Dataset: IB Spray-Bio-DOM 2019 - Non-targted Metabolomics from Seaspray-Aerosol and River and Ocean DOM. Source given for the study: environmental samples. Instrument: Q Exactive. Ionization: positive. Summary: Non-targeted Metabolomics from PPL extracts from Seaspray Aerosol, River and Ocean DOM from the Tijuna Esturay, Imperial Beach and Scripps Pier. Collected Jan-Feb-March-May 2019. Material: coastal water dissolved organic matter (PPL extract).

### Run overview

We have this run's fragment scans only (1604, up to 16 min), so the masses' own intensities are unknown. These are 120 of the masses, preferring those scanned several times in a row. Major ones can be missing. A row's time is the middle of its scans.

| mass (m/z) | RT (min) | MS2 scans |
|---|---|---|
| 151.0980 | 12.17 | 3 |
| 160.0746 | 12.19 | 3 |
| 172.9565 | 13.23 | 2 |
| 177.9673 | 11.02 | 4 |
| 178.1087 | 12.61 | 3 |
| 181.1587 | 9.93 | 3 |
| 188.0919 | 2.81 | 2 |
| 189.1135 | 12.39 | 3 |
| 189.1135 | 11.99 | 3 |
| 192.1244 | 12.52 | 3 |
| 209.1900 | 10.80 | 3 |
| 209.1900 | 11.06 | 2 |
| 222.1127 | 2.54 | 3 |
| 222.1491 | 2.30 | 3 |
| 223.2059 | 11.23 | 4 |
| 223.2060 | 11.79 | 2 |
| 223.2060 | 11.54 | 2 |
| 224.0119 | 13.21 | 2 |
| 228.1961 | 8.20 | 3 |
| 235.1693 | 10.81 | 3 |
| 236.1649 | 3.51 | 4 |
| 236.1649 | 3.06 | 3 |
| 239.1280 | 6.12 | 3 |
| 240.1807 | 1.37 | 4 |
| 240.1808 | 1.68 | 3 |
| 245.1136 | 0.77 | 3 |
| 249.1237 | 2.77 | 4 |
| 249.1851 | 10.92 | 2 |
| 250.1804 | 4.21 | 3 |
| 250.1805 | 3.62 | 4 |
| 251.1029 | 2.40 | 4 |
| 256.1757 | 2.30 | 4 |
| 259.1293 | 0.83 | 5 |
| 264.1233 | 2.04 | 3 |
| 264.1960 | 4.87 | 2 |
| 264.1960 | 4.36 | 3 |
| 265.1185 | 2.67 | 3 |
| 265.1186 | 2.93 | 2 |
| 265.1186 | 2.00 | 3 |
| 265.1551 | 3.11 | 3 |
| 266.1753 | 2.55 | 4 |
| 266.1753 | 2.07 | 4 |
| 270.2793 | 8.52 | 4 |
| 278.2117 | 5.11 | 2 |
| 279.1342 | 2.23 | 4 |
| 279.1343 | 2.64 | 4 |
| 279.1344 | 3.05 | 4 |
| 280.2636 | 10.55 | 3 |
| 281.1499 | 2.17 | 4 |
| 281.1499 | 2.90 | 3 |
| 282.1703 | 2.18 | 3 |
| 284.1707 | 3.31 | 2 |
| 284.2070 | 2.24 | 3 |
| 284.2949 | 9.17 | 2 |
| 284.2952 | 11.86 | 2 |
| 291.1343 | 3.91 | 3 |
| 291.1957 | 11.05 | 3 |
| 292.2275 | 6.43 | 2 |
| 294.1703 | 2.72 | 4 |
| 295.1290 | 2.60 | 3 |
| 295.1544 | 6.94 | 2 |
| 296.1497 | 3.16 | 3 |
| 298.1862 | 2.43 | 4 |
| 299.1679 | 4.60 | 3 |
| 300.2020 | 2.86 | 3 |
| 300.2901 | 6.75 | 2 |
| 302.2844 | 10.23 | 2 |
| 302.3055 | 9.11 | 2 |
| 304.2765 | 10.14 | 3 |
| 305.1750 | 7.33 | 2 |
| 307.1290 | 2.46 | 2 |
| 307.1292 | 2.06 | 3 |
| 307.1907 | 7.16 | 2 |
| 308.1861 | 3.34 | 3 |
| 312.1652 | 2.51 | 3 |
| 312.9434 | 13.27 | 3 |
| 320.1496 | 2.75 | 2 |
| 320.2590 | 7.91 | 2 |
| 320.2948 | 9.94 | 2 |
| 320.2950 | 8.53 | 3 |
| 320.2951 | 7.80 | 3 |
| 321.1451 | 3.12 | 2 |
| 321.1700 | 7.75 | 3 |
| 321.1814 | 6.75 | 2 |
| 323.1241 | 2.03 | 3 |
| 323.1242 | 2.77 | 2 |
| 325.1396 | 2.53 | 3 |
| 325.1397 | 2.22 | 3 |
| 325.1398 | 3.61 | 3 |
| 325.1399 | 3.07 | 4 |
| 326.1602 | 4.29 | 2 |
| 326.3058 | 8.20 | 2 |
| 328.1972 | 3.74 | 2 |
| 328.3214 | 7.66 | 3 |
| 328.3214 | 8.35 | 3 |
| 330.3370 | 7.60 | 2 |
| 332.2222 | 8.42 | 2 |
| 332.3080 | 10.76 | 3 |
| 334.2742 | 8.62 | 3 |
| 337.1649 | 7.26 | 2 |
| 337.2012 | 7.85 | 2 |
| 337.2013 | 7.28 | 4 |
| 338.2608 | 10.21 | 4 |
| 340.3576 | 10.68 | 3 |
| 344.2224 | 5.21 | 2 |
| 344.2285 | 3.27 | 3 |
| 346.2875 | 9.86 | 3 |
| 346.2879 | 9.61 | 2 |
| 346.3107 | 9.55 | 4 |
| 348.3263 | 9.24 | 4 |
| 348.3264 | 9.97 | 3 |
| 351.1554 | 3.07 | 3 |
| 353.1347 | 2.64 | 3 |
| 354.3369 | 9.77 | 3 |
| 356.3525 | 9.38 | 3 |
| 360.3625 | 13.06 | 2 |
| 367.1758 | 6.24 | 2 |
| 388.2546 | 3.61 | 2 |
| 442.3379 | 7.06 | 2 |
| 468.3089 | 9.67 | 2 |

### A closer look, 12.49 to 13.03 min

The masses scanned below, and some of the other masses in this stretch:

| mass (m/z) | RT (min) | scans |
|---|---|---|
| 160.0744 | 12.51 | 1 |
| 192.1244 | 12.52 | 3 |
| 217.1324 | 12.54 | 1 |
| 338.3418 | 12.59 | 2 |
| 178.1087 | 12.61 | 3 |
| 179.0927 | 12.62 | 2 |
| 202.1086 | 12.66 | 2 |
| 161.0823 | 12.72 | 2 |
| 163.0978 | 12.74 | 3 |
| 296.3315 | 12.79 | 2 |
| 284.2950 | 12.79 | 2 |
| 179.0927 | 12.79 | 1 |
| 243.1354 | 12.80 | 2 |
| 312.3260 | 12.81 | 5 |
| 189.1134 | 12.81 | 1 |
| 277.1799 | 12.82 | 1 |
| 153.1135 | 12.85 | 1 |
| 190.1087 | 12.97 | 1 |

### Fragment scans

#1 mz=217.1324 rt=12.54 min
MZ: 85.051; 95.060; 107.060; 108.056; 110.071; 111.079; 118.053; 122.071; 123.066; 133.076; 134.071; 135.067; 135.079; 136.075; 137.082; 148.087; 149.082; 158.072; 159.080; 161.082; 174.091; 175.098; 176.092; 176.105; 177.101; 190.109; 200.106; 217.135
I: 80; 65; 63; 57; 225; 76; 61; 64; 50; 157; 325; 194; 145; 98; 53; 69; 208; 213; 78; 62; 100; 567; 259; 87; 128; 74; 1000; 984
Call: Losses from the precursor: NH3 to 200.106. Fragments with one fitting formula: 161.082 C8H9N4+, 158.072 C9H8N3+, 149.082 C7H9N4+, 148.087 C8H10N3+, 133.076 C8H9N2+, 107.060 C6H7N2+, 95.060 C5H7N2+.

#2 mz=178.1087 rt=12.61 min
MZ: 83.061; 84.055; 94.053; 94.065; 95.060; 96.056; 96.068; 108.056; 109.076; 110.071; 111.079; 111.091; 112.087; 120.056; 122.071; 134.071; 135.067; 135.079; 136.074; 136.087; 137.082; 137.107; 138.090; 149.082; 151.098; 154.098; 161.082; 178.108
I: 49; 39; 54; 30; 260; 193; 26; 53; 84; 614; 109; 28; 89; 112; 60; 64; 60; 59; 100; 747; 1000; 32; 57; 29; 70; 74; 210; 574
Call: The ion is C8H12N5+.
Assigned peaks:
83.061: C4H7N2+ (loss of C4H5N3)
95.060: C5H7N2+ (loss of C3H5N3)
96.056: C4H6N3+ (loss of C4H6N2)
108.056: C5H6N3+ (loss of C3H6N2)
109.076: C6H9N2+ (loss of C2H3N3)
110.071: C5H8N3+ (loss of C3H4N2)
112.087: C5H10N3+ (loss of C3H2N2)
120.056: C6H6N3+ (loss of C2H6N2)
122.071: C6H8N3+ (loss of C2H4N2)
134.071: C7H8N3+ (loss of CH4N2)
135.067: C6H7N4+ (loss of C2H5N)
136.074: C6H8N4+•
136.087: C7H10N3+ (loss of CH2N2)
137.082: C6H9N4+ (loss of C2H3N)
151.098: C7H11N4+ (loss of HCN)
161.082: C8H9N4+ (loss of NH3)
178.108: C8H12N5+ precursor

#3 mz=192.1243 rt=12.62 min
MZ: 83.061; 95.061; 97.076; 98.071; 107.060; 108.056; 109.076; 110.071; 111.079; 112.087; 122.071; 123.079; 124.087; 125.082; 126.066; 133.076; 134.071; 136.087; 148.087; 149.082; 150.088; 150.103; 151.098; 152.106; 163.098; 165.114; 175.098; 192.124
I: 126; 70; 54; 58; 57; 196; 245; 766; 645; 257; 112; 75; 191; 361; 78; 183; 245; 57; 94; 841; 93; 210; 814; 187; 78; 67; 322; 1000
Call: The ion is C9H14N5+.
Assigned peaks:
83.061: C4H7N2+
95.061: C5H7N2+ (loss of C4H7N3)
97.076: C5H9N2+ (loss of C4H5N3)
98.071: C4H8N3+ (loss of C5H6N2)
107.060: C6H7N2+ (loss of C3H7N3)
108.056: C5H6N3+ (loss of C4H8N2)
109.076: C6H9N2+ (loss of C3H5N3)
110.071: C5H8N3+ (loss of C4H6N2)
112.087: C5H10N3+ (loss of C4H4N2)
122.071: C6H8N3+ (loss of C3H6N2)
124.087: C6H10N3+ (loss of C3H4N2)
125.082: C5H9N4+ (loss of C4H5N)
133.076: C8H9N2+ (loss of CH5N3)
134.071: C7H8N3+ (loss of C2H6N2)
136.087: C7H10N3+ (loss of C2H4N2)
148.087: C8H10N3+ (loss of CH4N2)
149.082: C7H9N4+ (loss of C2H5N)
150.103: C8H12N3+ (loss of CH2N2)
151.098: C7H11N4+ (loss of C2H3N)
152.106: C7H12N4+•
163.098: C8H11N4+ (loss of CH3N)
165.114: C8H13N4+ (loss of HCN)
175.098: C9H11N4+ (loss of NH3)
192.124: C9H14N5+ precursor

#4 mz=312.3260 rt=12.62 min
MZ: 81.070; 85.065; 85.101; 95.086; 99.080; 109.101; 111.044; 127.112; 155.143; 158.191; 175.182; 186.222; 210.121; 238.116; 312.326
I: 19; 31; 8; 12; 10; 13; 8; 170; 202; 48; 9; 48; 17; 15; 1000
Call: The ion is C20H42NO+.
Assigned peaks:
81.070: C6H9+
85.065: C5H9O+
85.101: C6H13+
95.086: C7H11+
99.080: C6H11O+
109.101: C8H13+
127.112: C8H15O+
155.143: C10H19O+
158.191: C10H24N+
186.222: C12H28N+
312.326: C20H42NO+ precursor

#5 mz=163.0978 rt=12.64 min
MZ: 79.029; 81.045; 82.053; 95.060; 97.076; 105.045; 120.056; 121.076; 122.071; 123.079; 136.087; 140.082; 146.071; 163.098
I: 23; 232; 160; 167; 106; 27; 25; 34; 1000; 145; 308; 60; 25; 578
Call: The ion is C8H11N4+.
Assigned peaks:
81.045: C4H5N2+ (loss of C4H6N2)
95.060: C5H7N2+ (loss of C3H4N2)
97.076: C5H9N2+ (loss of C3H2N2)
122.071: C6H8N3+ (loss of C2H3N)
123.079: C6H9N3+•
136.087: C7H10N3+ (loss of HCN)
163.098: C8H11N4+ precursor

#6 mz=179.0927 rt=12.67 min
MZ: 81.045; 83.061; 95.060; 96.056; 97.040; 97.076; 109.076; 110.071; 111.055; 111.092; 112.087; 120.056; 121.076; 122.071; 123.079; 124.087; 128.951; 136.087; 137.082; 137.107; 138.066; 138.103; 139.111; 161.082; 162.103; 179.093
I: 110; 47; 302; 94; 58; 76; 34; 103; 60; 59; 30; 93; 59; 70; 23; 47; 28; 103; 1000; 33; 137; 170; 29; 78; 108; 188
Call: The ion is C8H11N4O+.
Assigned peaks:
81.045: C4H5N2+ (loss of C4H6N2O)
83.061: C4H7N2+ (loss of C4H4N2O)
95.060: C5H7N2+ (loss of C3H4N2O)
96.056: C4H6N3+ (loss of C4H5NO)
97.040: C4H5N2O+ (loss of C4H6N2)
97.076: C5H9N2+ (loss of C3H2N2O)
110.071: C5H8N3+ (loss of C3H3NO)
111.055: C5H7N2O+ (loss of C3H4N2)
111.092: C6H11N2+ (loss of C2N2O)
120.056: C6H6N3+ (loss of C2H5NO)
121.076: C7H9N2+ (loss of CH2N2O)
122.071: C6H8N3+ (loss of C2H3NO)
124.087: C6H10N3+ (loss of C2HNO)
136.087: C7H10N3+ (loss of HNCO)
137.082: C6H9N4+ (loss of C2H2O)
138.066: C6H8N3O+ (loss of C2H3N)
161.082: C8H9N4+ (loss of H2O)
179.093: C8H11N4O+ precursor

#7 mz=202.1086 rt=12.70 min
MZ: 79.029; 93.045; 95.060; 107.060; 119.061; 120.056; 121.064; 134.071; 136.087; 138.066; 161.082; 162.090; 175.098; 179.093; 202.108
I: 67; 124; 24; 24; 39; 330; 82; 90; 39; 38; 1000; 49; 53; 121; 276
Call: The ion is C10H12N5+.
Assigned peaks:
79.029: C4H3N2+
93.045: C5H5N2+
120.056: C6H6N3+ (loss of C4H6N2)
134.071: C7H8N3+ (loss of C3H4N2)
161.082: C8H9N4+ (loss of C2H3N)
175.098: C9H11N4+ (loss of HCN)
202.108: C10H12N5+ precursor

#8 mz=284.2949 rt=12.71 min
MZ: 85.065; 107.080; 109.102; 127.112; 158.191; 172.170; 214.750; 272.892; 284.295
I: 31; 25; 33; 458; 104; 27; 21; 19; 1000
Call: The ion is C18H38NO+.
Assigned peaks:
85.065: C5H9O+
109.102: C8H13+
127.112: C8H15O+
158.191: C10H24N+
172.170: C10H22NO+
284.295: C18H38NO+ precursor

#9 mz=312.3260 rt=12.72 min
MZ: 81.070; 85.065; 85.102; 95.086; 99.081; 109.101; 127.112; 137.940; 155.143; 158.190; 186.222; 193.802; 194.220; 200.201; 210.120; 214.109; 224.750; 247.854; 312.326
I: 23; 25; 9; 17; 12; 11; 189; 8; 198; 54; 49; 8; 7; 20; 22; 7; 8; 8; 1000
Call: The ion is C20H42NO+.
Assigned peaks:
81.070: C6H9+
85.065: C5H9O+
85.102: C6H13+
95.086: C7H11+
99.081: C6H11O+
109.101: C8H13+
127.112: C8H15O+
155.143: C10H19O+
158.190: C10H24N+
186.222: C12H28N+
200.201: C12H26NO+
312.326: C20H42NO+ precursor

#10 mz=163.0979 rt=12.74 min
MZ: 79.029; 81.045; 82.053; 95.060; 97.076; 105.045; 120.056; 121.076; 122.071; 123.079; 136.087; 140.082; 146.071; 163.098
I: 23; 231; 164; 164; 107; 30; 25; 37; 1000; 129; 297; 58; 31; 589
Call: The ion is C8H11N4+.
Assigned peaks:
81.045: C4H5N2+ (loss of C4H6N2)
95.060: C5H7N2+ (loss of C3H4N2)
97.076: C5H9N2+ (loss of C3H2N2)
122.071: C6H8N3+ (loss of C2H3N)
123.079: C6H9N3+•
136.087: C7H10N3+ (loss of HCN)
163.098: C8H11N4+ precursor

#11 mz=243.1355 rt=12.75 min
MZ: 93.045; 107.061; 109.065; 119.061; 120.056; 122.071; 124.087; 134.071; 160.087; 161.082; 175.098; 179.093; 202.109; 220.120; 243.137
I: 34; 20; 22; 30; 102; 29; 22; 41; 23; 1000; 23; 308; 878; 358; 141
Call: The ion is C12H15N6+. Another ion of the same compound would help confirm this.
Assigned peaks:
120.056: C6H6N3+
134.071: C7H8N3+
161.082: C8H9N4+ (loss of C4H6N2)
202.109: C10H12N5+ (loss of C2H3N)
243.137: C12H15N6+ precursor

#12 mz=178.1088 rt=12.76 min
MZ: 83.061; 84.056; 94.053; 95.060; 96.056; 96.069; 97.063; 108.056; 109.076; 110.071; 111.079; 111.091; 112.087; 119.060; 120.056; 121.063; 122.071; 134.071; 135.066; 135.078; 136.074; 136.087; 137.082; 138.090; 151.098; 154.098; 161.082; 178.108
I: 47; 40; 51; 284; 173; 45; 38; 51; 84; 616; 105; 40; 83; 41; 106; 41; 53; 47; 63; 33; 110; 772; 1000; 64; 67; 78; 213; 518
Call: The ion is C8H12N5+.
Assigned peaks:
83.061: C4H7N2+ (loss of C4H5N3)
95.060: C5H7N2+ (loss of C3H5N3)
96.056: C4H6N3+ (loss of C4H6N2)
108.056: C5H6N3+ (loss of C3H6N2)
109.076: C6H9N2+ (loss of C2H3N3)
110.071: C5H8N3+ (loss of C3H4N2)
111.091: C6H11N2+ (loss of C2HN3)
112.087: C5H10N3+ (loss of C3H2N2)
119.060: C7H7N2+ (loss of CH5N3)
120.056: C6H6N3+ (loss of C2H6N2)
122.071: C6H8N3+ (loss of C2H4N2)
134.071: C7H8N3+ (loss of CH4N2)
135.066: C6H7N4+ (loss of C2H5N)
136.074: C6H8N4+•
136.087: C7H10N3+ (loss of CH2N2)
137.082: C6H9N4+ (loss of C2H3N)
151.098: C7H11N4+ (loss of HCN)
161.082: C8H9N4+ (loss of NH3)
178.108: C8H12N5+ precursor

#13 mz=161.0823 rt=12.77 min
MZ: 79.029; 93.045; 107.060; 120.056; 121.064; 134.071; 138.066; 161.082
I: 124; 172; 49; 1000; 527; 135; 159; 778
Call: The ion is C8H9N4+.
Assigned peaks:
79.029: C4H3N2+ (loss of C4H6N2)
93.045: C5H5N2+ (loss of C3H4N2)
107.060: C6H7N2+ (loss of C2H2N2)
120.056: C6H6N3+ (loss of C2H3N)
121.064: C6H7N3+•
134.071: C7H8N3+ (loss of HCN)
161.082: C8H9N4+ precursor

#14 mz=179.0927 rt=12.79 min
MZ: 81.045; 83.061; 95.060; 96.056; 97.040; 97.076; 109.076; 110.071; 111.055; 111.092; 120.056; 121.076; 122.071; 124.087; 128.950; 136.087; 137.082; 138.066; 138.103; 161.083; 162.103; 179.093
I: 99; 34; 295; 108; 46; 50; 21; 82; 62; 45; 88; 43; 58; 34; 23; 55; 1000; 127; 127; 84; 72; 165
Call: The ion is C8H11N4O+.
Assigned peaks:
81.045: C4H5N2+ (loss of C4H6N2O)
95.060: C5H7N2+ (loss of C3H4N2O)
96.056: C4H6N3+ (loss of C4H5NO)
97.040: C4H5N2O+ (loss of C4H6N2)
97.076: C5H9N2+ (loss of C3H2N2O)
110.071: C5H8N3+ (loss of C3H3NO)
111.055: C5H7N2O+ (loss of C3H4N2)
111.092: C6H11N2+ (loss of C2N2O)
120.056: C6H6N3+ (loss of C2H5NO)
121.076: C7H9N2+ (loss of CH2N2O)
122.071: C6H8N3+ (loss of C2H3NO)
136.087: C7H10N3+ (loss of HNCO)
137.082: C6H9N4+ (loss of C2H2O)
138.066: C6H8N3O+ (loss of C2H3N)
161.083: C8H9N4+ (loss of H2O)
179.093: C8H11N4O+ precursor

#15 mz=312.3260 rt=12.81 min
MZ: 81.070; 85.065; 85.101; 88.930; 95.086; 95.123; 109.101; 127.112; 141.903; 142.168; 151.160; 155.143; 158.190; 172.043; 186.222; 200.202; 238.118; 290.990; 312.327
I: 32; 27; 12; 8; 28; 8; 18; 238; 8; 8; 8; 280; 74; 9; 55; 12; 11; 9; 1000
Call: The ion is C20H42NO+.
Assigned peaks:
81.070: C6H9+
85.065: C5H9O+
85.101: C6H13+
95.086: C7H11+
109.101: C8H13+
127.112: C8H15O+
155.143: C10H19O+
158.190: C10H24N+
186.222: C12H28N+
200.202: C12H26NO+
312.327: C20H42NO+ precursor

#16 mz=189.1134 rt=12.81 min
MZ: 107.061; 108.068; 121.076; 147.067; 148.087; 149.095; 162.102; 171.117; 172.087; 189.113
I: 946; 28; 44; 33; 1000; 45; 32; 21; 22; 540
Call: The ion is C10H13N4+.
Assigned peaks:
107.061: C6H7N2+ (loss of C4H6N2)
121.076: C7H9N2+ (loss of C3H4N2)
148.087: C8H10N3+ (loss of C2H3N)
189.113: C10H13N4+ precursor

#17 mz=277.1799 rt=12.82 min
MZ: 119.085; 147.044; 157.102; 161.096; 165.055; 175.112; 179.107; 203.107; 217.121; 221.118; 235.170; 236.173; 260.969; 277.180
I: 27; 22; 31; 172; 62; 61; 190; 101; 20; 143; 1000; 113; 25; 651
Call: The ion is C17H25O3+.
Assigned peaks:
161.096: C11H13O+
165.055: C9H9O3+
175.112: C12H15O+
179.107: C11H15O2+ (loss of C6H10O)
203.107: C13H15O2+ (loss of C4H10O)
221.118: C13H17O3+ (loss of C4H8)
235.170: C15H23O2+ (loss of C2H2O)
277.180: C17H25O3+ precursor

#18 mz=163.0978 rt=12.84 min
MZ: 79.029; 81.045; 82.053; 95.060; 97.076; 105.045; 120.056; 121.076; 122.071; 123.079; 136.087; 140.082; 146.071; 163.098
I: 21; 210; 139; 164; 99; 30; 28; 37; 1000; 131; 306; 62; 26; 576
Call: The ion is C8H11N4+.
Assigned peaks:
81.045: C4H5N2+ (loss of C4H6N2)
95.060: C5H7N2+ (loss of C3H4N2)
97.076: C5H9N2+ (loss of C3H2N2)
122.071: C6H8N3+ (loss of C2H3N)
123.079: C6H9N3+•
136.087: C7H10N3+ (loss of HCN)
163.098: C8H11N4+ precursor

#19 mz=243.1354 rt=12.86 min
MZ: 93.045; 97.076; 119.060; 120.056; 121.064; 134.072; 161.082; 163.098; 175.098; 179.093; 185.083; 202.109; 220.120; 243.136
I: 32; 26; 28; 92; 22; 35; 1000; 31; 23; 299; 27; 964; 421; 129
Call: The ion is C12H15N6+. Another ion of the same compound would help confirm this.
Assigned peaks:
120.056: C6H6N3+
161.082: C8H9N4+ (loss of C4H6N2)
202.109: C10H12N5+ (loss of C2H3N)
243.136: C12H15N6+ precursor

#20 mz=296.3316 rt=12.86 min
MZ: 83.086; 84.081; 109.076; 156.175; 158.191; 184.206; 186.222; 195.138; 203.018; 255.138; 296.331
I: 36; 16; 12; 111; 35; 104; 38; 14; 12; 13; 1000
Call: Likely formula C20H42N ([M]+, ion C20H42N+).
Assigned peaks:
83.086: C6H11+
84.081: C5H10N+
156.175: C10H22N+
158.191: C10H24N+
184.206: C12H26N+
186.222: C12H28N+
296.331: C20H42N+ precursor

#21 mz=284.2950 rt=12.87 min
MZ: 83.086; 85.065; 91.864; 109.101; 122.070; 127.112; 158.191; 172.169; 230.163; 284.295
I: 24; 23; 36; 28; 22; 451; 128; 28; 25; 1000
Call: The ion is C18H38NO+.
Assigned peaks:
83.086: C6H11+
85.065: C5H9O+
109.101: C8H13+
127.112: C8H15O+
158.191: C10H24N+
172.169: C10H22NO+
284.295: C18H38NO+ precursor

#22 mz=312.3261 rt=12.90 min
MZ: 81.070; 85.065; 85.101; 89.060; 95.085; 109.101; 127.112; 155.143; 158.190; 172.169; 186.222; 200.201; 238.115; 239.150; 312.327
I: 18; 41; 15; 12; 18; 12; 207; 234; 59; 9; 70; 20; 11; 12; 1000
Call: Tentative composition C20H42NO+.
Assigned peaks:
81.070: C6H9+
85.065: C5H9O+
85.101: C6H13+
95.085: C7H11+
109.101: C8H13+
127.112: C8H15O+
155.143: C10H19O+
158.190: C10H24N+
186.222: C12H28N+
200.201: C12H26NO+
312.327: C20H42NO+ precursor

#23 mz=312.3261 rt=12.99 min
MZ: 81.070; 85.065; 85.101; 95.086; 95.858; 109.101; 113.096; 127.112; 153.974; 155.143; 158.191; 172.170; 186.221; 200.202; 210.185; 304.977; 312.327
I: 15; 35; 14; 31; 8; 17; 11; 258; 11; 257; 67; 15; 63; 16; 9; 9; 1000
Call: The ion is C20H42NO+.
Assigned peaks:
81.070: C6H9+
85.065: C5H9O+
85.101: C6H13+
95.086: C7H11+
109.101: C8H13+
113.096: C7H13O+
127.112: C8H15O+
155.143: C10H19O+
158.191: C10H24N+
172.170: C10H22NO+
186.221: C12H28N+
200.202: C12H26NO+
312.327: C20H42NO+ precursor

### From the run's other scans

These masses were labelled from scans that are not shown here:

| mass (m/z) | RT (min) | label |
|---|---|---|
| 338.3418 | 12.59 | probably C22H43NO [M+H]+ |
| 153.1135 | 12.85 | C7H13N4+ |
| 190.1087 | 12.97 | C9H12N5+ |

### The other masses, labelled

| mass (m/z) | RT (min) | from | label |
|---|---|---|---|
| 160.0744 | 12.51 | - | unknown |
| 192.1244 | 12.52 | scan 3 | C9H14N5+ |
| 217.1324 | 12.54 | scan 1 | unknown |
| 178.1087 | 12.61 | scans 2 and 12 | C8H12N5+ |
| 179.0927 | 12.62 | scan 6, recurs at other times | C8H11N4O+ (perhaps background, or a peak's tail) |
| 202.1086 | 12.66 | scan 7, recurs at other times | C10H12N5+ (perhaps background, or a peak's tail) |
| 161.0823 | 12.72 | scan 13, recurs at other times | C8H9N4+ (perhaps background, or a peak's tail) |
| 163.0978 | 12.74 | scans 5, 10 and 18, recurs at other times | C8H11N4+ (perhaps background, or a peak's tail) |
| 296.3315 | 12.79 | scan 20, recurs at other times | probably C20H42N [M]+ (perhaps background, or a peak's tail) |
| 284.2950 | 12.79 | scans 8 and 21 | C18H38NO+ |
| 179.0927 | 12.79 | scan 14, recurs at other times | C8H11N4O+ (perhaps background, or a peak's tail) |
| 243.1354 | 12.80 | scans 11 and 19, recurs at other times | probably C12H15N6+ (perhaps background, or a peak's tail) |
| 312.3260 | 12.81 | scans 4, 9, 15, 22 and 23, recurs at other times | C20H42NO+ (perhaps background, or a peak's tail) |
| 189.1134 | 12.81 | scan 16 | C10H13N4+ |
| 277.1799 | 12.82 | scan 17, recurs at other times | C17H25O3+ (perhaps background, or a peak's tail) |